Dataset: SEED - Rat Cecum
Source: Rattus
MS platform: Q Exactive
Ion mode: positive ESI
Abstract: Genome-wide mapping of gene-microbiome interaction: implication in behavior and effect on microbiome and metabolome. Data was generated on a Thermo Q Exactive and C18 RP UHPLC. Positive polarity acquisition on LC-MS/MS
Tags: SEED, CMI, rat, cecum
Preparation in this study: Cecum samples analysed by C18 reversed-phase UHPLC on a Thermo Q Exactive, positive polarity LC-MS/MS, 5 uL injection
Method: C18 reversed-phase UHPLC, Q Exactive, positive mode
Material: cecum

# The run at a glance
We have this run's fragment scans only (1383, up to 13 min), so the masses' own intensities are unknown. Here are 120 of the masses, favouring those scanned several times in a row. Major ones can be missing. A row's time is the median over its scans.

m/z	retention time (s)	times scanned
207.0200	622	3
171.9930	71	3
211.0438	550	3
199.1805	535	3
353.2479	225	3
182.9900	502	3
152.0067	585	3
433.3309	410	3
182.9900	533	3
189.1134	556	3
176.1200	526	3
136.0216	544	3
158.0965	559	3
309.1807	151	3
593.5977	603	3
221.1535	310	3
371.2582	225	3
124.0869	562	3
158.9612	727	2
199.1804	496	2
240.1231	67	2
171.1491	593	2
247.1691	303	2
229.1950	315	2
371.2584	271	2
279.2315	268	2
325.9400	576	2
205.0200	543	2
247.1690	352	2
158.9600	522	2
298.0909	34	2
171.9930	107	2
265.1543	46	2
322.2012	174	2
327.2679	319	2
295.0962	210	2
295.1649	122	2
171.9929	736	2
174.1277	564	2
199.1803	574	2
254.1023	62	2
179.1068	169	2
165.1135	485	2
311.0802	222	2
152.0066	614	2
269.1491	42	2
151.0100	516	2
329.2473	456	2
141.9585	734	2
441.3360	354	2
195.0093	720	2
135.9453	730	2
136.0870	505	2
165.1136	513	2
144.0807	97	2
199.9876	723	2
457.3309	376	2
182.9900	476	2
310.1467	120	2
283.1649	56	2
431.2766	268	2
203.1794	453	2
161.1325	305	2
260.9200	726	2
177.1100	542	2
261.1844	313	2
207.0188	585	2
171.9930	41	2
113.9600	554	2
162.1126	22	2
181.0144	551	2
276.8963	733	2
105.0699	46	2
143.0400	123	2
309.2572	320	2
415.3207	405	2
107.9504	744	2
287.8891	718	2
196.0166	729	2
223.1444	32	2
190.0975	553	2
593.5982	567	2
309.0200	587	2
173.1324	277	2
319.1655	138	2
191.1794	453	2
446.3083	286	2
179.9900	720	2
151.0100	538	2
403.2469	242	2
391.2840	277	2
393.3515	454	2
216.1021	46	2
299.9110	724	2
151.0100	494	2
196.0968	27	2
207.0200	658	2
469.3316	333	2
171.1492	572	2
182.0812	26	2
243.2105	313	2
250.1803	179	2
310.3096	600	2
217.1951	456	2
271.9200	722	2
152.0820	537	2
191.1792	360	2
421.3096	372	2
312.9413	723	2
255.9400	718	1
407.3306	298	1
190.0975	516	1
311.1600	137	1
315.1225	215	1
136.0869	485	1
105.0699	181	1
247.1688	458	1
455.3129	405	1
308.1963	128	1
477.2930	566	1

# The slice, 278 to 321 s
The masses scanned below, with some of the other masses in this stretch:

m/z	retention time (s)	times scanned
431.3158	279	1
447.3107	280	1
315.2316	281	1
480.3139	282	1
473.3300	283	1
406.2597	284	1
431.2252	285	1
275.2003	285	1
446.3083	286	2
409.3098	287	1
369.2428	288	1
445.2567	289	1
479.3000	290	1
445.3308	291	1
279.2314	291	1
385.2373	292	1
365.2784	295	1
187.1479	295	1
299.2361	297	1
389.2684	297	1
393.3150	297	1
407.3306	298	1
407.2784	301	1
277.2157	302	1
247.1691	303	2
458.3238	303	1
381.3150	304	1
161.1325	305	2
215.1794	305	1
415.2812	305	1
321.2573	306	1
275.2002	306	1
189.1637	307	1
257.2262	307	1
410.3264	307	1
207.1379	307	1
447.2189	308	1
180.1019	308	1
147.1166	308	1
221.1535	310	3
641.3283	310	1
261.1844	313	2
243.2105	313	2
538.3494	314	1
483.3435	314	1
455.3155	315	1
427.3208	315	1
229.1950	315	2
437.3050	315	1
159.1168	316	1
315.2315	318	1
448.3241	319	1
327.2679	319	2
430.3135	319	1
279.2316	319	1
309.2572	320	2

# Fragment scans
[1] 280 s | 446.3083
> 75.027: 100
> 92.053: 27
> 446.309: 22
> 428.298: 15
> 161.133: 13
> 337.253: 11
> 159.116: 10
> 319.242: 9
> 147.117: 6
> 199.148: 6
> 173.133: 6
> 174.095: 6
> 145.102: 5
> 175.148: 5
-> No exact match. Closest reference: Met-bMCA, CSCCC(NC(=O)CCC(C)C1CCC2C3C(O)C(O)C4CC(O)CCC4(C)C3CCC12C)C(=O)O ([M+H-2H2O]+ 504.3142), shifted by -58.0055 (-C2H2O2). 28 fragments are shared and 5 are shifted. That gives C27H44NO2S+. Treat the relationship as a lead only.

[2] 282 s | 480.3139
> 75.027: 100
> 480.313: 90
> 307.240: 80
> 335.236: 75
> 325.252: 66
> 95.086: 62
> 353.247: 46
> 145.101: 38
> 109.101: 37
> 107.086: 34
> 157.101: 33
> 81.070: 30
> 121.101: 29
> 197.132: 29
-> Likely formula C27H45NO4S ([M+H]+, ion C27H46NO4S+). Confidence 0.95.
Structure candidates for C27H45NO4S [M+H]+, most likely first: CSCCNC(=O)C=CC(C)C1CCC2C3C(O)C(O)C4CC(O)CCC4(C)C3CCC12C (in silico) (0.11); CSCCNC(=O)CC=C(C)C1CCC2C3C(O)CC4CC(O)CCC4(C)C3CC(O)C12C (in silico) (0.04); something else (0.85)

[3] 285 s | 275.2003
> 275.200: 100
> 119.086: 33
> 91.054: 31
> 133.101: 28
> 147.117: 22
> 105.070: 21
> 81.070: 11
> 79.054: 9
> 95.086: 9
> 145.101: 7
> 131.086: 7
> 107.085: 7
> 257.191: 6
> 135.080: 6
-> Composition C18H27O2+; not identified further. Confidence 1.00.

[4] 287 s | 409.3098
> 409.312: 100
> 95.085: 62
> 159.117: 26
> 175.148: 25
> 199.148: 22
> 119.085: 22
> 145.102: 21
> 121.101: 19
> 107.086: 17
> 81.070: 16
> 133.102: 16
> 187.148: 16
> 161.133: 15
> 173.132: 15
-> Composition C28H41O2+; not identified further. Confidence 0.98.

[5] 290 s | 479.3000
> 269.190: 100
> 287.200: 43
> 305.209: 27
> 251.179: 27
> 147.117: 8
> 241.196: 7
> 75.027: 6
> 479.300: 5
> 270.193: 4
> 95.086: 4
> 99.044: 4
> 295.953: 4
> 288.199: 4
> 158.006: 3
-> Assigned ions: 287.200 C19H27O2+, 269.190 C19H25O+, 251.179 C19H23+. Likely formula C27H42O7 ([M+H]+, ion C27H43O7+). Confidence 0.98.

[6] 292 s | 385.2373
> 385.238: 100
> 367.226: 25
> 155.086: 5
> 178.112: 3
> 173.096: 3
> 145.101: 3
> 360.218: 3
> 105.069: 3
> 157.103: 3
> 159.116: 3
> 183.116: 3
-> Composition C24H33O4+; not identified further. Confidence 0.97.
Structure candidates for C24H32O4 [M+H]+, most likely first: CCC12CCC3C4CCC(=O)C=C4C(CO)CC3C1C1CC1C21CCC(=O)O1 (0.13); CC(=O)CCC1(O)CCC2C3C4CC4C4=CC(=O)CCC4(C)C34OC4CC21C (0.04); C=C1CC2C(CCC3(CC)C2C2CC2C3(O)CCC(=O)O)C2CCC(=O)C=C12 (0.03); CC12CCC3C4CCC(=O)C=C4C4(CC4)CC3C1C1CC1C2(O)CCC(=O)O (0.03); something else (0.77)

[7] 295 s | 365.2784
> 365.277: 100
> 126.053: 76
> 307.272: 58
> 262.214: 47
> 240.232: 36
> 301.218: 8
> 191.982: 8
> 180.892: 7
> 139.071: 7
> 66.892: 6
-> Lauramidopropyl betaine, CCCCCCCCCCCC(=O)NCCC[N+](C)(C)CC(=O)[O-] or a close isomer (C19H38N2O3, [M+Na]+). Confidence 0.93.

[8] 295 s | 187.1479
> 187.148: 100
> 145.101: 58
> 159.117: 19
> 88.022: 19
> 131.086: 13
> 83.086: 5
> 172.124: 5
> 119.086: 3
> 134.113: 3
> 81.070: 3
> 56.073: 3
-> Composition C14H19+; not identified further. Confidence 1.00.

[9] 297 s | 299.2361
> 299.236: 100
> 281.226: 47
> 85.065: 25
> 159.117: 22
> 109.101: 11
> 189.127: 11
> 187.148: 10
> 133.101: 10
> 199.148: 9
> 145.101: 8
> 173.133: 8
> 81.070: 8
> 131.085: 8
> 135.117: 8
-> Fragments: 281.226 C21H29+, 85.065 C5H9O+. Composition C21H31O+; not identified further. Confidence 1.00.

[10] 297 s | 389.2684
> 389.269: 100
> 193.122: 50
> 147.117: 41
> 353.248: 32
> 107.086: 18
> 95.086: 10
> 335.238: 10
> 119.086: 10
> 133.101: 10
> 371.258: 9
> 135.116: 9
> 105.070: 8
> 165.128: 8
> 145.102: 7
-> Composition C24H37O4+; not identified further. Confidence 1.00.

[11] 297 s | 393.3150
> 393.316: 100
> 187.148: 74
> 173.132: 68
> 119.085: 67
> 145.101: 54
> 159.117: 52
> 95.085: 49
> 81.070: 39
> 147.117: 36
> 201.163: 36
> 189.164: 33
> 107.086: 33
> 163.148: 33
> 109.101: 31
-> Assigned product ions: 187.148 C14H19+, 173.132 C13H17+. Composition C28H41O+; not identified further. Confidence 0.99.

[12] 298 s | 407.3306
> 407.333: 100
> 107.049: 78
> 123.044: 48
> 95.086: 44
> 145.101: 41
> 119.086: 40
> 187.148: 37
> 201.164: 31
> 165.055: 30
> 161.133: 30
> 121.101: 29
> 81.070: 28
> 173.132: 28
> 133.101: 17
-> Composition C29H43O+; not identified further. Confidence 0.95.

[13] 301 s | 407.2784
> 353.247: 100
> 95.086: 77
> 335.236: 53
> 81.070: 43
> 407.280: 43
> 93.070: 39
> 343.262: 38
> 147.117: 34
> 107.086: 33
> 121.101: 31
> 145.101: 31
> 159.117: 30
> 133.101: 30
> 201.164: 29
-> Fragments: 353.247 C24H33O2+, 95.086 C7H11+. Likely formula C24H38O5 ([M+H]+, ion C24H39O5+). Confidence 0.95.
Structure candidates for C24H38O5 [M+H]+, most likely first: CC(CCC(=O)O)C1CCC2C3C(=O)C(O)C4CC(O)CCC4(C)C3CCC12C (0.14); 3alpha,12beta-Dihydroxy-11-oxo-5beta-cholan-24-oic Acid, CC(CCC(=O)O)C1CCC2C3CCC4CC(O)CCC4(C)C3C(=O)C(O)C12C (0.06); 7-Ketodeoxycholic acid, CC(CCC(=O)O)C1CCC2C3C(=O)CC4CC(O)CCC4(C)C3CC(O)C12C (0.04); CC(CCC(=O)O)C1CCC2C3CCC4CC(O)CCC4(C)C3CC(=O)OC12C (0.04); something else (0.72)

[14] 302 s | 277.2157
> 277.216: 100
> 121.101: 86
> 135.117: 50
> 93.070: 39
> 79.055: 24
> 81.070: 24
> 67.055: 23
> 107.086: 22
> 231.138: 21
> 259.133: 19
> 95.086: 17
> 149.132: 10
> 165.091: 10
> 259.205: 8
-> Composition C18H29O2+; not identified further. Confidence 1.00.

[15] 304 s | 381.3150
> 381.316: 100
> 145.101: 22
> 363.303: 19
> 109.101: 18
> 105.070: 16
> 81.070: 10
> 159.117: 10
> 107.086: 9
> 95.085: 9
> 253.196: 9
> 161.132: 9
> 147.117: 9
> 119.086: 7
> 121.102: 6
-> Fragment formulas: 159.117 C12H15+, 145.101 C11H13+, 109.101 C8H13+, 107.086 C8H11+, 105.070 C8H9+, 81.070 C6H9+. Composition C27H41O+; not identified further. Confidence 1.00.

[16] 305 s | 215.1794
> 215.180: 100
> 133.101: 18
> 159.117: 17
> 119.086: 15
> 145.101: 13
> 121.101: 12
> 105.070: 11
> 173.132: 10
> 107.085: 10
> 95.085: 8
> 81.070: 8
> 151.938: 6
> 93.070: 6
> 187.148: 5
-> Fragments: 159.117 C12H15+, 145.101 C11H13+, 133.101 C10H13+, 121.101 C9H13+, 119.086 C9H11+, 105.070 C8H9+. Composition C16H23+; not identified further. Confidence 1.00.

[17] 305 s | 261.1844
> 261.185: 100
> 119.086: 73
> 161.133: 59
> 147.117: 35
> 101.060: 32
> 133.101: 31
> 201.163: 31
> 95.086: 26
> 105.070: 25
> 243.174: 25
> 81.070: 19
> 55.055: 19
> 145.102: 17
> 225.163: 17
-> Composition C17H25O2+; not identified further. Confidence 1.00.

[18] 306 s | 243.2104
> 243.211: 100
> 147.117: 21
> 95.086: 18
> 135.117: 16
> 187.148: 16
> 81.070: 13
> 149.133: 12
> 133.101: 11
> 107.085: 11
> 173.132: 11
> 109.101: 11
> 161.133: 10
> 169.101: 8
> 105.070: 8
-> Composition C18H27+; not identified further. Confidence 1.00.

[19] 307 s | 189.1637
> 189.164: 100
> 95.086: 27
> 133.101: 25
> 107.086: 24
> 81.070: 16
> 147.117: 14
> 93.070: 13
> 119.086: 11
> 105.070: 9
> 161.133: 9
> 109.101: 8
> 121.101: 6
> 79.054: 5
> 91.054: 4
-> Peaks explained: 133.101 C10H13+, 107.086 C8H11+, 95.086 C7H11+. Composition C14H21+; not identified further. Confidence 1.00.

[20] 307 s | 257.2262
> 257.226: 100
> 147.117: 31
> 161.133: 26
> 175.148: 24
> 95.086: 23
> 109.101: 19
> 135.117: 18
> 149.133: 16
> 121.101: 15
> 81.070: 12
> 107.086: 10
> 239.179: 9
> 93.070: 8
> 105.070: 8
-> Fragment formulas: 175.148 C13H19+, 161.133 C12H17+, 147.117 C11H15+, 135.117 C10H15+, 109.101 C8H13+, 95.086 C7H11+. Composition C19H29+; not identified further. Confidence 1.00.
Structure candidates, most likely first: Androstane-3,17-diol, CC12CCC3C(CCC4CC(O)CCC43C)C1CCC2O as [M+H-2H2O]+ (0.14); CC12CCCC1C1CC=C3CC(O)CCC3(C)C1CC2 as [M+H-H2O]+ (0.09); CC12CCCC=C1CCC1C2CCC2(C)C(O)CCC12 as [M+H-H2O]+ (0.09); something else (0.68)

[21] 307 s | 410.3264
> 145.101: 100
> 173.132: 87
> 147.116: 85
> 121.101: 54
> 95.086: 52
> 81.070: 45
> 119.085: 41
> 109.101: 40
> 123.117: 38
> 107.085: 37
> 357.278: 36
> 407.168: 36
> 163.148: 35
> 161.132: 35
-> Composition C24H44NO4+; not identified further. Confidence 1.00.

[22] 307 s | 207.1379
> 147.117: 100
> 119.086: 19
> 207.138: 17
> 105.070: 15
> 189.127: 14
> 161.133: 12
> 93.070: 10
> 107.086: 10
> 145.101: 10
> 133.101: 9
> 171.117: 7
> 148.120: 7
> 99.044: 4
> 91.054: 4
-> Composition C13H19O2+; not identified further. Confidence 1.00.

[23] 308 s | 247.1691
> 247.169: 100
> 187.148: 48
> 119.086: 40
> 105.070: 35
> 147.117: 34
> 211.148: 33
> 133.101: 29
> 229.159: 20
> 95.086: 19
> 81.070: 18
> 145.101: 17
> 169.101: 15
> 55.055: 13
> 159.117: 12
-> Composition C16H23O2+; not identified further. Confidence 1.00.

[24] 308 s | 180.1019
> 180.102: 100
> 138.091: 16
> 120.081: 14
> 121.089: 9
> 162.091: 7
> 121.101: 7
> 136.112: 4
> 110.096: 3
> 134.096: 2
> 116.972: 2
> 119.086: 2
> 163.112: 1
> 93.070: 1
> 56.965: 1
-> Composition C10H14NO2+; not identified further. Confidence 0.99.

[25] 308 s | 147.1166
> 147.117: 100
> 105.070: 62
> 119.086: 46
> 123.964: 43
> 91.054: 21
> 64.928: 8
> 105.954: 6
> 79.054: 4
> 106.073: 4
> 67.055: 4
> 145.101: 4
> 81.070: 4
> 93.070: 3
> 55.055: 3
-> Assigned ions: 119.086 C9H11+, 105.070 C8H9+, 91.054 C7H7+. Composition C11H15+; not identified further. Confidence 1.00.

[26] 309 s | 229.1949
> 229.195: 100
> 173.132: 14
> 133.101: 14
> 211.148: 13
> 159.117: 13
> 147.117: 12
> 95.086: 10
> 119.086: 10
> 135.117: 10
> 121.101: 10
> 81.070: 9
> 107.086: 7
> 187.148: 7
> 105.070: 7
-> Fragment formulas: 173.132 C13H17+, 159.117 C12H15+, 147.117 C11H15+, 133.101 C10H13+, 119.086 C9H11+, 95.086 C7H11+. Composition C17H25+; not identified further. Confidence 0.98.

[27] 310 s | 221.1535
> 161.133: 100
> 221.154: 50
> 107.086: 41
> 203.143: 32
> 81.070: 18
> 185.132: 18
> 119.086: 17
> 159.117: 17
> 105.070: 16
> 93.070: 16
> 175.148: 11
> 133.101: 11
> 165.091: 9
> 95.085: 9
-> Composition C14H21O2+; not identified further. Confidence 1.00.

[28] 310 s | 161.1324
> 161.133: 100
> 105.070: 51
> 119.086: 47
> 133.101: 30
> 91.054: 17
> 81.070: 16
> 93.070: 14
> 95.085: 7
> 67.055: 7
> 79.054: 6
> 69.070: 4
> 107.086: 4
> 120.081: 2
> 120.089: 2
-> Composition C12H17+; not identified further. Confidence 0.99.

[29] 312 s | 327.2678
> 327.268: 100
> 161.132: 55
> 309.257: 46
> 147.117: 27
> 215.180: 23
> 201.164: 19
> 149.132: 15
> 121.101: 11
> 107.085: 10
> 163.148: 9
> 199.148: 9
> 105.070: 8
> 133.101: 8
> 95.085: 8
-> Fragments: 309.257 C23H33+, 215.180 C16H23+, 161.132 C12H17+, 147.117 C11H15+. Composition C23H35O+; not identified further. Confidence 1.00. Class: Steroids and steroid derivatives.
Structure candidates for C23H34O [M+H]+, most likely first: C=C1C=CCC23CCC4C(CCC5CC(O)CCC54C)C2CCC13 (0.07); C#CC(C)C1CCC2C3CC=C4CC(O)CCC4(C)C3CCC12C (0.06); CC1CC(O)CC2CCC3=C4CCC5CCCCC5C4=CCC3C12 (0.03); something else (0.84)

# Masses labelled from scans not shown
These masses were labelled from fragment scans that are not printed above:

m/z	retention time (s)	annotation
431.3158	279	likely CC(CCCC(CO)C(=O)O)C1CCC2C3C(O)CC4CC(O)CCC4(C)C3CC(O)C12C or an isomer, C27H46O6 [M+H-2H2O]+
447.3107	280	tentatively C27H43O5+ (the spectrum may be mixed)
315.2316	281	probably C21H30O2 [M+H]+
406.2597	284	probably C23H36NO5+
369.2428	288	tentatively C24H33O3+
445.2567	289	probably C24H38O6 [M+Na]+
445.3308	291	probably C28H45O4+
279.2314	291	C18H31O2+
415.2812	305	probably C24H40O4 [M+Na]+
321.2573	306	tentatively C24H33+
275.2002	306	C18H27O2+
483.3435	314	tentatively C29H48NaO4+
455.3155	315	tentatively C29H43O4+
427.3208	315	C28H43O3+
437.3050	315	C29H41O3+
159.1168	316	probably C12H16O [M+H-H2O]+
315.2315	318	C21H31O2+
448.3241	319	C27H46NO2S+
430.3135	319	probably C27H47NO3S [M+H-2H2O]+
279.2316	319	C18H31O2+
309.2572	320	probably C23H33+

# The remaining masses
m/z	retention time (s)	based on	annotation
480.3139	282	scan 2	probably C27H45NO4S [M+H]+
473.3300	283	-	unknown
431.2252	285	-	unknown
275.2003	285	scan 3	C18H27O2+
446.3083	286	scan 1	C27H44NO2S+
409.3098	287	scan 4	C28H41O2+
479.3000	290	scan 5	probably C27H42O7 [M+H]+
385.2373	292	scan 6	C24H33O4+
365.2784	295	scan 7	Lauramidopropyl betaine or an isomer, C19H38N2O3 [M+Na]+, usually a lab contaminant
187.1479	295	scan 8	C14H19+
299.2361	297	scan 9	C21H31O+
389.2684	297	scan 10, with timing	probably [M+H-H2O]+ of the molecule that gives 407.2784 (C24H38O5)
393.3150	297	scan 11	C28H41O+
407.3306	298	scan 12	C29H43O+
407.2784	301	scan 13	probably C24H38O5 [M+H]+
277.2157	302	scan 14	C18H29O2+
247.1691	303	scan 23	C16H23O2+
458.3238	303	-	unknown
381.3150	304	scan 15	C27H41O+
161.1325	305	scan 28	C12H17+
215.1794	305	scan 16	C16H23+
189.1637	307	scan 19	C14H21+
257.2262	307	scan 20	C19H29+
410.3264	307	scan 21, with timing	probably [M+NH4]+ of the molecule that gives 415.2812 (C24H40O4)
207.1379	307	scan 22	C13H19O2+
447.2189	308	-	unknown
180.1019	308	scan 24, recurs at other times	C10H14NO2+ (perhaps background, or a peak's tail)
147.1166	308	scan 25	C11H15+
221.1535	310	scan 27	C14H21O2+
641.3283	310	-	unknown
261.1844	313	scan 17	C17H25O2+
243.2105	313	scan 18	C18H27+
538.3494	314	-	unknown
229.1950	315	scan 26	C17H25+
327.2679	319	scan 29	C23H35O+

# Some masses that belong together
- At 301 s, 2 masses probably come from one molecule, C24H38O5: 407.2784 [M+H]+ and 389.2684 [M+H-H2O]+.
- At 305 s, 2 masses probably come from one molecule, C24H40O4: 415.2812 [M+Na]+ and 410.3264 [M+NH4]+.